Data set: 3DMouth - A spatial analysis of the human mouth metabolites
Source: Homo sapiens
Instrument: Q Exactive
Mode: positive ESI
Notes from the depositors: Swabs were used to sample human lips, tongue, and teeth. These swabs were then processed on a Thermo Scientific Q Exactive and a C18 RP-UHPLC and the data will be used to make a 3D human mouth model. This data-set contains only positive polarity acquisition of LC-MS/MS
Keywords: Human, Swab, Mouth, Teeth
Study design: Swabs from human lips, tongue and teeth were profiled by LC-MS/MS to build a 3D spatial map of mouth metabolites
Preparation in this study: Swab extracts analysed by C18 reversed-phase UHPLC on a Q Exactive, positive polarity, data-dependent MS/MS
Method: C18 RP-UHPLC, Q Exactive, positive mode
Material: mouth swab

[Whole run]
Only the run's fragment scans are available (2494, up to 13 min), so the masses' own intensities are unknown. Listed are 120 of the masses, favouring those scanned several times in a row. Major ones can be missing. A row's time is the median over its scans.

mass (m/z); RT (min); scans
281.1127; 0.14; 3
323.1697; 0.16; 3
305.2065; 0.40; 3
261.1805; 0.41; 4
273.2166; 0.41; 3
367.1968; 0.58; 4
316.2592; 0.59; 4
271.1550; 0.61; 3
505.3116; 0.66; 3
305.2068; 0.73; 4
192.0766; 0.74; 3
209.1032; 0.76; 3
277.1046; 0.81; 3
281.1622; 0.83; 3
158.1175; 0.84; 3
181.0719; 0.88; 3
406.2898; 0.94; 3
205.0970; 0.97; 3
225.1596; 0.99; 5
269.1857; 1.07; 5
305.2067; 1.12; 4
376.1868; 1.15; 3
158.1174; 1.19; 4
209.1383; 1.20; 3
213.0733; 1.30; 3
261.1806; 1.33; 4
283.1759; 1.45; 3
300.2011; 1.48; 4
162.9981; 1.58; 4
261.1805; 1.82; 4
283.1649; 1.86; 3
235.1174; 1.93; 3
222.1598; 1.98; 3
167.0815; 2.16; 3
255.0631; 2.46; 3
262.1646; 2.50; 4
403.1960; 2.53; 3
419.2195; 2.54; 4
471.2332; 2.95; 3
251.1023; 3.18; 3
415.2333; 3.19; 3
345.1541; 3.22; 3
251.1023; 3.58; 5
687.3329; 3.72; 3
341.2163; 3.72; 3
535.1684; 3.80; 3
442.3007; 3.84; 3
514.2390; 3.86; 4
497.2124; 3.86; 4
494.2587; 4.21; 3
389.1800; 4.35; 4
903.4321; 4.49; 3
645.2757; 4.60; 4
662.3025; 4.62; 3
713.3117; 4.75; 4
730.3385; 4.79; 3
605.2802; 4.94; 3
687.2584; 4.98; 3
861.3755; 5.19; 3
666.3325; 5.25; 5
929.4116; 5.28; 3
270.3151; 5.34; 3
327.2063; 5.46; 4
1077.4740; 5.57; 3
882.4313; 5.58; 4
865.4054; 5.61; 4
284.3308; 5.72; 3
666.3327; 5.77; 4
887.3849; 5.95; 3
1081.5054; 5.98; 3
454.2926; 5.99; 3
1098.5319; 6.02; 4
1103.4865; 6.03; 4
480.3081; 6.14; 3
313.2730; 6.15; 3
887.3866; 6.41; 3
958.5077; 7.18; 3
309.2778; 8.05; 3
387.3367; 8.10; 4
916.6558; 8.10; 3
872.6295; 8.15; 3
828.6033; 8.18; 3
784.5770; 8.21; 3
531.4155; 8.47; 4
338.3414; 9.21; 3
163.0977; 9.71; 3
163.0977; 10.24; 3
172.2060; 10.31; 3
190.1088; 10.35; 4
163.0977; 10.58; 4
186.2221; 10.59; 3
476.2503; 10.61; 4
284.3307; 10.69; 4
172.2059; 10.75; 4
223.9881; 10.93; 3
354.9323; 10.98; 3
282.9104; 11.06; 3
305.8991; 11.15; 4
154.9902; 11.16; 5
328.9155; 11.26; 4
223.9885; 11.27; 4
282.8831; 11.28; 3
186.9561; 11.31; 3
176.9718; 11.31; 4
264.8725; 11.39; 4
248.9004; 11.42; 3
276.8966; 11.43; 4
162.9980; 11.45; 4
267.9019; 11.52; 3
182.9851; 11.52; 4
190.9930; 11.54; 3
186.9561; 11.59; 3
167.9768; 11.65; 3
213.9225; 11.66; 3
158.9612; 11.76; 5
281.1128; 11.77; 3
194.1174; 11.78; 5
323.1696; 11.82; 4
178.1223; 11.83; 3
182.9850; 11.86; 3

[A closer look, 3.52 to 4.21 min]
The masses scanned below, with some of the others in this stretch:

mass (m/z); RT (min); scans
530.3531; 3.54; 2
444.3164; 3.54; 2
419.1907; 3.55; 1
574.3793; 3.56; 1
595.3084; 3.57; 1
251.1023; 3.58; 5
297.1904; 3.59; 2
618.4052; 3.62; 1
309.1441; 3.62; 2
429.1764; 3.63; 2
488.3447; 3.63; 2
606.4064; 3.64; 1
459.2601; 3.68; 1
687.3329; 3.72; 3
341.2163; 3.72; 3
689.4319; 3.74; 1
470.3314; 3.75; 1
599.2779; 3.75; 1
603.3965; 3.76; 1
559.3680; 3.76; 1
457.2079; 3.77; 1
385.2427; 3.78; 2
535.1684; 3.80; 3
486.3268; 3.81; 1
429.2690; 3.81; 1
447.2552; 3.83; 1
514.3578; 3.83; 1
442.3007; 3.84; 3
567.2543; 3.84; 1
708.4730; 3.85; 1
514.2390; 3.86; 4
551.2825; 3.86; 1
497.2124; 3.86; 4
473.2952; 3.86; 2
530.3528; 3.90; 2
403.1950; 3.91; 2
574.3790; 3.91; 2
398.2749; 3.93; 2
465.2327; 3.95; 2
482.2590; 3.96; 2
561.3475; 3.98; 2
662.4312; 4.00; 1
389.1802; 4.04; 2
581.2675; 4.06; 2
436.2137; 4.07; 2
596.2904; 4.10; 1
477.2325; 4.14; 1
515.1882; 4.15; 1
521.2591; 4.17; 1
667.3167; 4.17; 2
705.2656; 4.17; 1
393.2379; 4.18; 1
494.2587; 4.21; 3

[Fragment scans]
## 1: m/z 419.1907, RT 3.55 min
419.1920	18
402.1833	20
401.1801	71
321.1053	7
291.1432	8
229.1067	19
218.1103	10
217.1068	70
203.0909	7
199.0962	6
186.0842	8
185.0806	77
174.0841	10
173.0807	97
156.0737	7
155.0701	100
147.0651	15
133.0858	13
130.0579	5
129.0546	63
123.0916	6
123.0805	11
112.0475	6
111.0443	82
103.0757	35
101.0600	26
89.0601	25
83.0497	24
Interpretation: C19H31O10+; most likely C19H30O10 as [M+H]+. No structure assigned.
Peak formulas, by exact mass: 419.1920: C19H31O10+ (precursor) | 401.1801: C19H29O9+ (H2O lost) | 291.1432: C13H23O7+ (C6H8O3 lost) | 229.1067: C11H17O5+ (C8H14O5 lost) | 217.1068: C10H17O5+ | 203.0909: C9H15O5+ | 199.0962: C10H15O4+ | 185.0806: C9H13O4+ | 173.0807: C8H13O4+ | 147.0651: C6H11O4+ | 133.0858: C6H13O3+ | 129.0546: C6H9O3+ | 123.0805: C8H11O+ | 111.0443: C6H7O2+ | 103.0757: C5H11O2+ | 101.0600: C5H9O2+ | 89.0601: C4H9O2+ | 83.0497: C5H7O+

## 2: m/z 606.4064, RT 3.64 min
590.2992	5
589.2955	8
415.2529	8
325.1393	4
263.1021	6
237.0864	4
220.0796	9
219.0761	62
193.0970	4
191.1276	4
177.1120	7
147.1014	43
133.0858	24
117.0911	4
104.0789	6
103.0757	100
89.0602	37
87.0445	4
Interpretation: C27H60NO13+; most likely C27H56O13 as [M+NH4]+. No structure assigned. Class: Organooxygen compounds.
Peak formulas, by exact mass: 415.2529: C18H39O10+ (C9H21NO3 lost) | 177.1120: C8H17O4+ | 147.1014: C7H15O3+ | 133.0858: C6H13O3+ | 103.0757: C5H11O2+ | 89.0602: C4H9O2+

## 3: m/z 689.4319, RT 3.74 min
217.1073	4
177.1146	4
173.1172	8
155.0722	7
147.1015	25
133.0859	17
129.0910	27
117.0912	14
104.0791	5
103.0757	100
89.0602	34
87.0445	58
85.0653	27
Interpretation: Best ion formula, uncertain: C32H65O15+.
Peak formulas, by exact mass: 217.1073: C10H17O5+ | 173.1172: C9H17O3+ | 147.1015: C7H15O3+ | 133.0859: C6H13O3+ | 129.0910: C7H13O2+ | 117.0912: C6H13O2+ | 103.0757: C5H11O2+ | 89.0602: C4H9O2+ | 87.0445: C4H7O2+ | 85.0653: C5H9O+

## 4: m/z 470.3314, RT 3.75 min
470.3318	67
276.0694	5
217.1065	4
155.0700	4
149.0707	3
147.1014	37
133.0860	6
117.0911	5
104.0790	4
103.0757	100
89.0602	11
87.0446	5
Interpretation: Best ion formula, uncertain: C22H48NO9+. Another ion of the same compound would help confirm this.
Peak formulas, by exact mass: 470.3318: C22H48NO9+ (precursor) | 217.1065: C10H17O5+ | 147.1014: C7H15O3+ | 133.0860: C6H13O3+ | 117.0911: C6H13O2+ | 103.0757: C5H11O2+ | 89.0602: C4H9O2+ | 87.0446: C4H7O2+

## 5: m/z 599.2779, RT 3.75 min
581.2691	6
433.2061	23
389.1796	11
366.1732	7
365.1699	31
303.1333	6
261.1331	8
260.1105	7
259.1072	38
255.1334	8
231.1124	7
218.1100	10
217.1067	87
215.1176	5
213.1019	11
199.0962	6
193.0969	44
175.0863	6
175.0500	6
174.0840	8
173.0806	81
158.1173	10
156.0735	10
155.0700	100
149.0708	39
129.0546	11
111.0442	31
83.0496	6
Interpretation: Low-mass fragments fit 83.0496 C5H7O+. Candidate ion formulas, none certain: C32H43N2O7S+ 0.38; C35H39N2O7+ 0.19.

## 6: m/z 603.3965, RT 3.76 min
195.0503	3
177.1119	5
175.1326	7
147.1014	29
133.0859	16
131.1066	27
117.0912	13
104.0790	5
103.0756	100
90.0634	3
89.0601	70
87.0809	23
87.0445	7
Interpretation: Best ion formula, uncertain: C28H59O13+. Class: Organooxygen compounds.
Peak formulas, by exact mass: 177.1119: C8H17O4+ | 175.1326: C9H19O3+ | 147.1014: C7H15O3+ | 133.0859: C6H13O3+ | 131.1066: C7H15O2+ | 117.0912: C6H13O2+ | 103.0756: C5H11O2+ | 89.0601: C4H9O2+ | 87.0809: C5H11O+ | 87.0445: C4H7O2+

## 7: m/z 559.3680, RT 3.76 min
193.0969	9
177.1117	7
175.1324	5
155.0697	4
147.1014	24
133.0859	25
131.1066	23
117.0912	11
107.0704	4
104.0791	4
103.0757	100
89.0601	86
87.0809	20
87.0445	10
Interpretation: Best ion formula, uncertain: C26H55O12+.
Peak formulas, by exact mass: 177.1117: C8H17O4+ | 175.1324: C9H19O3+ | 147.1014: C7H15O3+ | 133.0859: C6H13O3+ | 131.1066: C7H15O2+ | 117.0912: C6H13O2+ | 107.0704: C4H11O3+ | 103.0757: C5H11O2+ | 89.0601: C4H9O2+ | 87.0809: C5H11O+ | 87.0445: C4H7O2+
Structure candidates for C26H54O12 [M+H]+, most likely first: COCCOCCOCCOCCOCCOCCOCCOCCOCCOCCOCCOC(C)C: 24% | CCCOCCOCCOCCOCCOCCOCCOCCOCCOCCOCCOCCOC: 16% | none of these: 60%

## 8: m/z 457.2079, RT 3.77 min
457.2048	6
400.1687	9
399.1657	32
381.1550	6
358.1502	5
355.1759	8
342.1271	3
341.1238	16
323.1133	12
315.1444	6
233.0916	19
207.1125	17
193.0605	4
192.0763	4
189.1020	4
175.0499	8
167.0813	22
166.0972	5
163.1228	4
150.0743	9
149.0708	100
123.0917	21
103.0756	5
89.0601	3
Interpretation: Low-mass fragments fit 166.0972 C8H12N3O+, 123.0917 C7H11N2+, 103.0756 C5H11O2+. Candidate ion formulas, none certain: C23H29N4O6+ 0.35.

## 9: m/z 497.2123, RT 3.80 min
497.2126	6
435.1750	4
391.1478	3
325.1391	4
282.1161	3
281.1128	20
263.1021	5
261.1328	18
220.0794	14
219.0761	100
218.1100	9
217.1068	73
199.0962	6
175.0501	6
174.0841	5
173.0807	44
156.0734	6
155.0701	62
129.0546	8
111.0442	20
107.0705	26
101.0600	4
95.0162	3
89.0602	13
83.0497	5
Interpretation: Likely magnesium adduct ion: MgC17H37N4O9S+.

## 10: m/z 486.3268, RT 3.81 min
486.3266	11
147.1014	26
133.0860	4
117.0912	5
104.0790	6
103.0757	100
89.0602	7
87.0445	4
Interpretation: Tentatively C=CCOCCOCCOCCOCCOCCOCCOCCOCCOCCOC (C22H44O10, [M+NH4]+). Class: Organooxygen compounds.
Peak formulas, by exact mass: 486.3266: C22H48NO10+ (precursor) | 147.1014: C7H15O3+ | 133.0860: C6H13O3+ | 117.0912: C6H13O2+ | 103.0757: C5H11O2+ | 89.0602: C4H9O2+
Structure candidates for C22H44O10 [M+NH4]+, most likely first: C=CCOCCOCCOCCOCCOCCOCCOCCOCCOCCOC: 59% | none of these: 41%

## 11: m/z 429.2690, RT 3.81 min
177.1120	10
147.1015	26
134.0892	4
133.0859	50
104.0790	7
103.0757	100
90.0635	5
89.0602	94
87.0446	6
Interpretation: [M+H]+ of C19H40O10, probably nonaethylene glycol monomethyl ether, COCCOCCOCCOCCOCCOCCOCCOCCOCCO. Class: Organooxygen compounds.
Peak formulas, by exact mass: 177.1120: C8H17O4+ | 147.1015: C7H15O3+ (piece *CCOCCOCCOC) | 133.0859: C6H13O3+ | 103.0757: C5H11O2+ (piece *CCOCCOC) | 89.0602: C4H9O2+ | 87.0446: C4H7O2+
Structure candidates for C19H40O10 [M+H]+, most likely first: nonaethylene glycol monomethyl ether, COCCOCCOCCOCCOCCOCCOCCOCCOCCO: 76% | none of these: 24%

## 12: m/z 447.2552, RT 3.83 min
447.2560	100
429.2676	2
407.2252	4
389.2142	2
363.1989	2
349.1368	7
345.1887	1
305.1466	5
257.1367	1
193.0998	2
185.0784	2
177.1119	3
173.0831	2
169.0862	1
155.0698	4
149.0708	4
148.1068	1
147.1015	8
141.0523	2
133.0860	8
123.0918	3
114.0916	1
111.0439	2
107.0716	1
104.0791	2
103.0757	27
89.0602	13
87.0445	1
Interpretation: C20H40NaO9+; most likely C20H40O9 as [M+Na]+. No structure assigned.
Peak formulas, by exact mass: 447.2560: C20H40NaO9+ (precursor) | 407.2252: C17H36NaO9+ (C3H4 lost) | 389.2142: C17H34NaO8+ (C3H6O lost) | 363.1989: C15H32NaO8+ (C5H8O lost) | 345.1887: C15H30NaO7+ (C5H10O2 lost) | 257.1367: C11H22NaO5+ (C9H18O4 lost) | 185.0784: C7H14NaO4+ | 177.1119: C8H17O4+ | 169.0862: C9H13O3+ | 147.1015: C7H15O3+ | 141.0523: C5H10NaO3+ | 133.0860: C6H13O3+ | 111.0439: C6H7O2+ | 103.0757: C5H11O2+ | 89.0602: C4H9O2+ | 87.0445: C4H7O2+

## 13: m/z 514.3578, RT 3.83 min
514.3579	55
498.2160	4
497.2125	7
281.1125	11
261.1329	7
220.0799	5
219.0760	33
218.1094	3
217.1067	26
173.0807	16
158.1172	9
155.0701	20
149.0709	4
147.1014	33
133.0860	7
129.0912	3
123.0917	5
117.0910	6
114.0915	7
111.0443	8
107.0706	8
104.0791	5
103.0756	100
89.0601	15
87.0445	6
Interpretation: Best ion formula, uncertain: C24H52NO10+. Another ion of the same compound would help confirm this.
Peak formulas, by exact mass: 514.3579: C24H52NO10+ (precursor) | 261.1329: C12H21O6+ | 217.1067: C10H17O5+ | 173.0807: C8H13O4+ | 158.1172: C8H16NO2+ | 147.1014: C7H15O3+ | 133.0860: C6H13O3+ | 117.0910: C6H13O2+ | 114.0915: C6H12NO+ | 111.0443: C6H7O2+ | 107.0706: C4H11O3+ | 103.0756: C5H11O2+ | 89.0601: C4H9O2+ | 87.0445: C4H7O2+

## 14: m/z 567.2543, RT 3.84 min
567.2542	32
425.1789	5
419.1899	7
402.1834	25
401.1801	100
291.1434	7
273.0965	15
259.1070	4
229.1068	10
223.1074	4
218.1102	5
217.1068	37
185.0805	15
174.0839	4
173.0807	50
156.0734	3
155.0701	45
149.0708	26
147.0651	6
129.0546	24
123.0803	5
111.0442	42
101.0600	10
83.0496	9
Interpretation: Low-mass fragments fit 101.0600 C5H9O2+, 83.0496 C5H7O+. Candidate ion formulas, none certain: C27H39N2O11+ 0.41.

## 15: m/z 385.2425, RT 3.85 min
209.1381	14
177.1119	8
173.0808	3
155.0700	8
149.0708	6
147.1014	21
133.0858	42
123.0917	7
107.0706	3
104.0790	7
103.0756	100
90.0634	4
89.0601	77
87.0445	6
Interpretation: Tentatively COCCOCCOCCOCCOCCOCCOCCOCCO (C17H36O9, [M+H]+).
Peak formulas, by exact mass: 209.1381: C9H21O5+ (C8H16O4 lost) | 177.1119: C8H17O4+ | 147.1014: C7H15O3+ | 133.0858: C6H13O3+ | 103.0756: C5H11O2+ | 89.0601: C4H9O2+ | 87.0445: C4H7O2+
Structure candidates for C17H36O9 [M+H]+, most likely first: COCCOCCOCCOCCOCCOCCOCCOCCO: 52% | none of these: 48%

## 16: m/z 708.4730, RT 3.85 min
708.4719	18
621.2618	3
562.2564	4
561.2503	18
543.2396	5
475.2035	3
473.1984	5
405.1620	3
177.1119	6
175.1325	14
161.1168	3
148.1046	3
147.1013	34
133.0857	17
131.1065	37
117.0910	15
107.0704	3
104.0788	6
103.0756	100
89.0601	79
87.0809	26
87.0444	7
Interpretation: C32H70NO15+; most likely C32H66O15 as [M+NH4]+. No structure assigned. Class: Organooxygen compounds.
Peak formulas, by exact mass: 708.4719: C32H70NO15+ (precursor) | 177.1119: C8H17O4+ | 175.1325: C9H19O3+ | 147.1013: C7H15O3+ | 133.0857: C6H13O3+ | 131.1065: C7H15O2+ | 117.0910: C6H13O2+ | 103.0756: C5H11O2+ | 89.0601: C4H9O2+ | 87.0809: C5H11O+ | 87.0444: C4H7O2+

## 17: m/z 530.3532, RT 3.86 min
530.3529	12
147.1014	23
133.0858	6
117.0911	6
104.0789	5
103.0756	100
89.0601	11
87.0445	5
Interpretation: Tentatively C=CCOCCOCCOCCOCCOCCOCCOCCOCCOCCOCCOC (C24H48O11, [M+NH4]+). Class: Organooxygen compounds.
Peak formulas, by exact mass: 530.3529: C24H52NO11+ (precursor) | 147.1014: C7H15O3+ | 133.0858: C6H13O3+ | 117.0911: C6H13O2+ | 103.0756: C5H11O2+ | 89.0601: C4H9O2+ | 87.0445: C4H7O2+
Structure candidates for C24H48O11 [M+NH4]+, most likely first: C=CCOCCOCCOCCOCCOCCOCCOCCOCCOCCOCCOC: 55% | C=COCCCOCCOCCOCCOCCOCCOCCOCCOCCOCCOC: 3% | none of these: 42%

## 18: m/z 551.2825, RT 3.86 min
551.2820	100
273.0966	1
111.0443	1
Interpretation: Appears at about the same time as scan 17, and the two masses fit one molecule, C24H48O11, as [M+NH4]+ there and [M+K]+ here. So this ion is probably C24H48KO11+.
Peak formulas, by exact mass: 551.2820: C24H48KO11+ (precursor) | 273.0966: C12H17O7+ | 111.0443: C6H7O2+

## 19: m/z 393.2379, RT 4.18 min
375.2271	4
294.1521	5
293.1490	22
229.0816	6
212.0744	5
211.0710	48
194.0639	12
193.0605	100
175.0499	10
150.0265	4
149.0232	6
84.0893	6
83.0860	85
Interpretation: Ion C21H33N2O5+; neutral C21H32N2O5, RDBE 7; structure open.
Peak formulas, by exact mass: 293.1490: C15H21N2O4+ (C6H12O lost) | 229.0816: C9H13N2O5+ (C12H20 lost) | 211.0710: C9H11N2O4+ (C12H22O lost) | 193.0605: C9H9N2O3+ | 175.0499: C9H7N2O2+ | 149.0232: C8H5O3+ | 83.0860: C6H11+

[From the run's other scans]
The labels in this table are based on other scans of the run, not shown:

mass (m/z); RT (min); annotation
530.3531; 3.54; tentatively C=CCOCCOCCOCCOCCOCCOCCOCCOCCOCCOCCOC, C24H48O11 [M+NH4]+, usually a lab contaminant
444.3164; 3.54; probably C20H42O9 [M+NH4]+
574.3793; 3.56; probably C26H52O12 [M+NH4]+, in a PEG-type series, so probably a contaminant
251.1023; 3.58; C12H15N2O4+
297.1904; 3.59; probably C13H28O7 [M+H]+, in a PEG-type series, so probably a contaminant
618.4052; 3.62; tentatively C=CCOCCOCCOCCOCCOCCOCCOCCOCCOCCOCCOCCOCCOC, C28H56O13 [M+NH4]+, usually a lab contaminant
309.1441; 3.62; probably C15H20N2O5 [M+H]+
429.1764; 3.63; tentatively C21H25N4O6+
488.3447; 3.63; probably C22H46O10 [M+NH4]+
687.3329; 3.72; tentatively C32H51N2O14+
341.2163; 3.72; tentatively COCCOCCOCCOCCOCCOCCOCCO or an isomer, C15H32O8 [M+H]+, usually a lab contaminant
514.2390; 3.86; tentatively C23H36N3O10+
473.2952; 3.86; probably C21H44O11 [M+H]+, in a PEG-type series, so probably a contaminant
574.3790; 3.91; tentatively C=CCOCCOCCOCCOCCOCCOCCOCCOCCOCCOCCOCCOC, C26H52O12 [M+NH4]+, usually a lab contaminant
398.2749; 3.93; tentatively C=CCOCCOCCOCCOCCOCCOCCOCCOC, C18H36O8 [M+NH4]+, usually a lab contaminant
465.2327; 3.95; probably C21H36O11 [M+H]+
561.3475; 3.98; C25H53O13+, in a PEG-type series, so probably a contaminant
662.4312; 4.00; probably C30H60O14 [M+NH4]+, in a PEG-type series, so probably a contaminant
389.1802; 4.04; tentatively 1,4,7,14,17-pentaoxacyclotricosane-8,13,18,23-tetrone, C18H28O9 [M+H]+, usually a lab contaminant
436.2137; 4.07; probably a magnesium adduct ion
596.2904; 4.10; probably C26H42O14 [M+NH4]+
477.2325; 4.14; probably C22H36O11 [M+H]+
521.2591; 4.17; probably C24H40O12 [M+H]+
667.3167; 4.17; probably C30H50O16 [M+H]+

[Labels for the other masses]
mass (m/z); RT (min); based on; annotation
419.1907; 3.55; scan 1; probably C19H30O10 [M+H]+
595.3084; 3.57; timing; probably [M+K]+ of the molecule that gives 574.3793 (C26H52O12), in a PEG-type series, so probably a contaminant
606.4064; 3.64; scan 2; probably C27H56O13 [M+NH4]+
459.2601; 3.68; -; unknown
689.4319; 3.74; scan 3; tentatively C32H65O15+, in a PEG-type series, so probably a contaminant
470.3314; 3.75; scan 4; tentatively C22H48NO9+, in a PEG-type series, so probably a contaminant
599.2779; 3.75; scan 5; unknown
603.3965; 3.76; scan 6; tentatively C28H59O13+
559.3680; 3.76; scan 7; tentatively C26H55O12+
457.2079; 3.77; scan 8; unknown
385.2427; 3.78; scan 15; tentatively COCCOCCOCCOCCOCCOCCOCCOCCO, C17H36O9 [M+H]+, usually a lab contaminant
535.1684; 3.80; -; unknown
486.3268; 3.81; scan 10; tentatively C=CCOCCOCCOCCOCCOCCOCCOCCOCCOCCOC, C22H44O10 [M+NH4]+, usually a lab contaminant
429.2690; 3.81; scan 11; likely nonaethylene glycol monomethyl ether, C19H40O10 [M+H]+, usually a lab contaminant
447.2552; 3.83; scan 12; probably C20H40O9 [M+Na]+
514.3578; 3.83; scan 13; tentatively C24H52NO10+, in a PEG-type series, so probably a contaminant
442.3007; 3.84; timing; probably [M+NH4]+ of the molecule that gives 447.2552 (C20H40O9)
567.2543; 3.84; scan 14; unknown
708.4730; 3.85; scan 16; probably C32H66O15 [M+NH4]+, in a PEG-type series, so probably a contaminant
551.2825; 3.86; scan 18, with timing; probably [M+K]+ of the molecule that gives 530.3528 (tentatively C=CCOCCOCCOCCOCCOCCOCCOCCOCCOCCOCCOC), usually a lab contaminant
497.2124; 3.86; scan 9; probably a magnesium adduct ion
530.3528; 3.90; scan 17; tentatively C=CCOCCOCCOCCOCCOCCOCCOCCOCCOCCOCCOC, C24H48O11 [M+NH4]+, usually a lab contaminant
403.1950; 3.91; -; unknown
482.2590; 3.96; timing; probably [M+NH4]+ of the molecule that gives 465.2327 (C21H36O11)
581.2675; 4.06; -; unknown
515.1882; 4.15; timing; probably [M+K]+ of the molecule that gives 477.2325 (C22H36O11)
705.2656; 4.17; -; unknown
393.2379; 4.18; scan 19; C21H33N2O5+
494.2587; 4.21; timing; probably [M+NH4]+ of the molecule that gives 477.2325 (C22H36O11)

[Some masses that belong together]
- At 3.56 min, 2 masses probably come from one molecule, C26H52O12, in a PEG-type series, so probably a contaminant: 574.3793 [M+NH4]+ and 595.3084 [M+K]+.
- At 3.83 min, 2 masses probably come from one molecule, C20H40O9: 447.2552 [M+Na]+ and 442.3007 [M+NH4]+.
- At 3.90 min, 2 masses probably come from one molecule, tentatively C=CCOCCOCCOCCOCCOCCOCCOCCOCCOCCOCCOC (C24H48O11), usually a lab contaminant: 530.3528 [M+NH4]+ and 551.2825 [M+K]+.
- At 3.95 min, 2 masses probably come from one molecule, C21H36O11: 465.2327 [M+H]+ and 482.2590 [M+NH4]+.
- At 4.14 min, 3 masses probably come from one molecule, C22H36O11: 477.2325 [M+H]+, 494.2587 [M+NH4]+ and 515.1882 [M+K]+.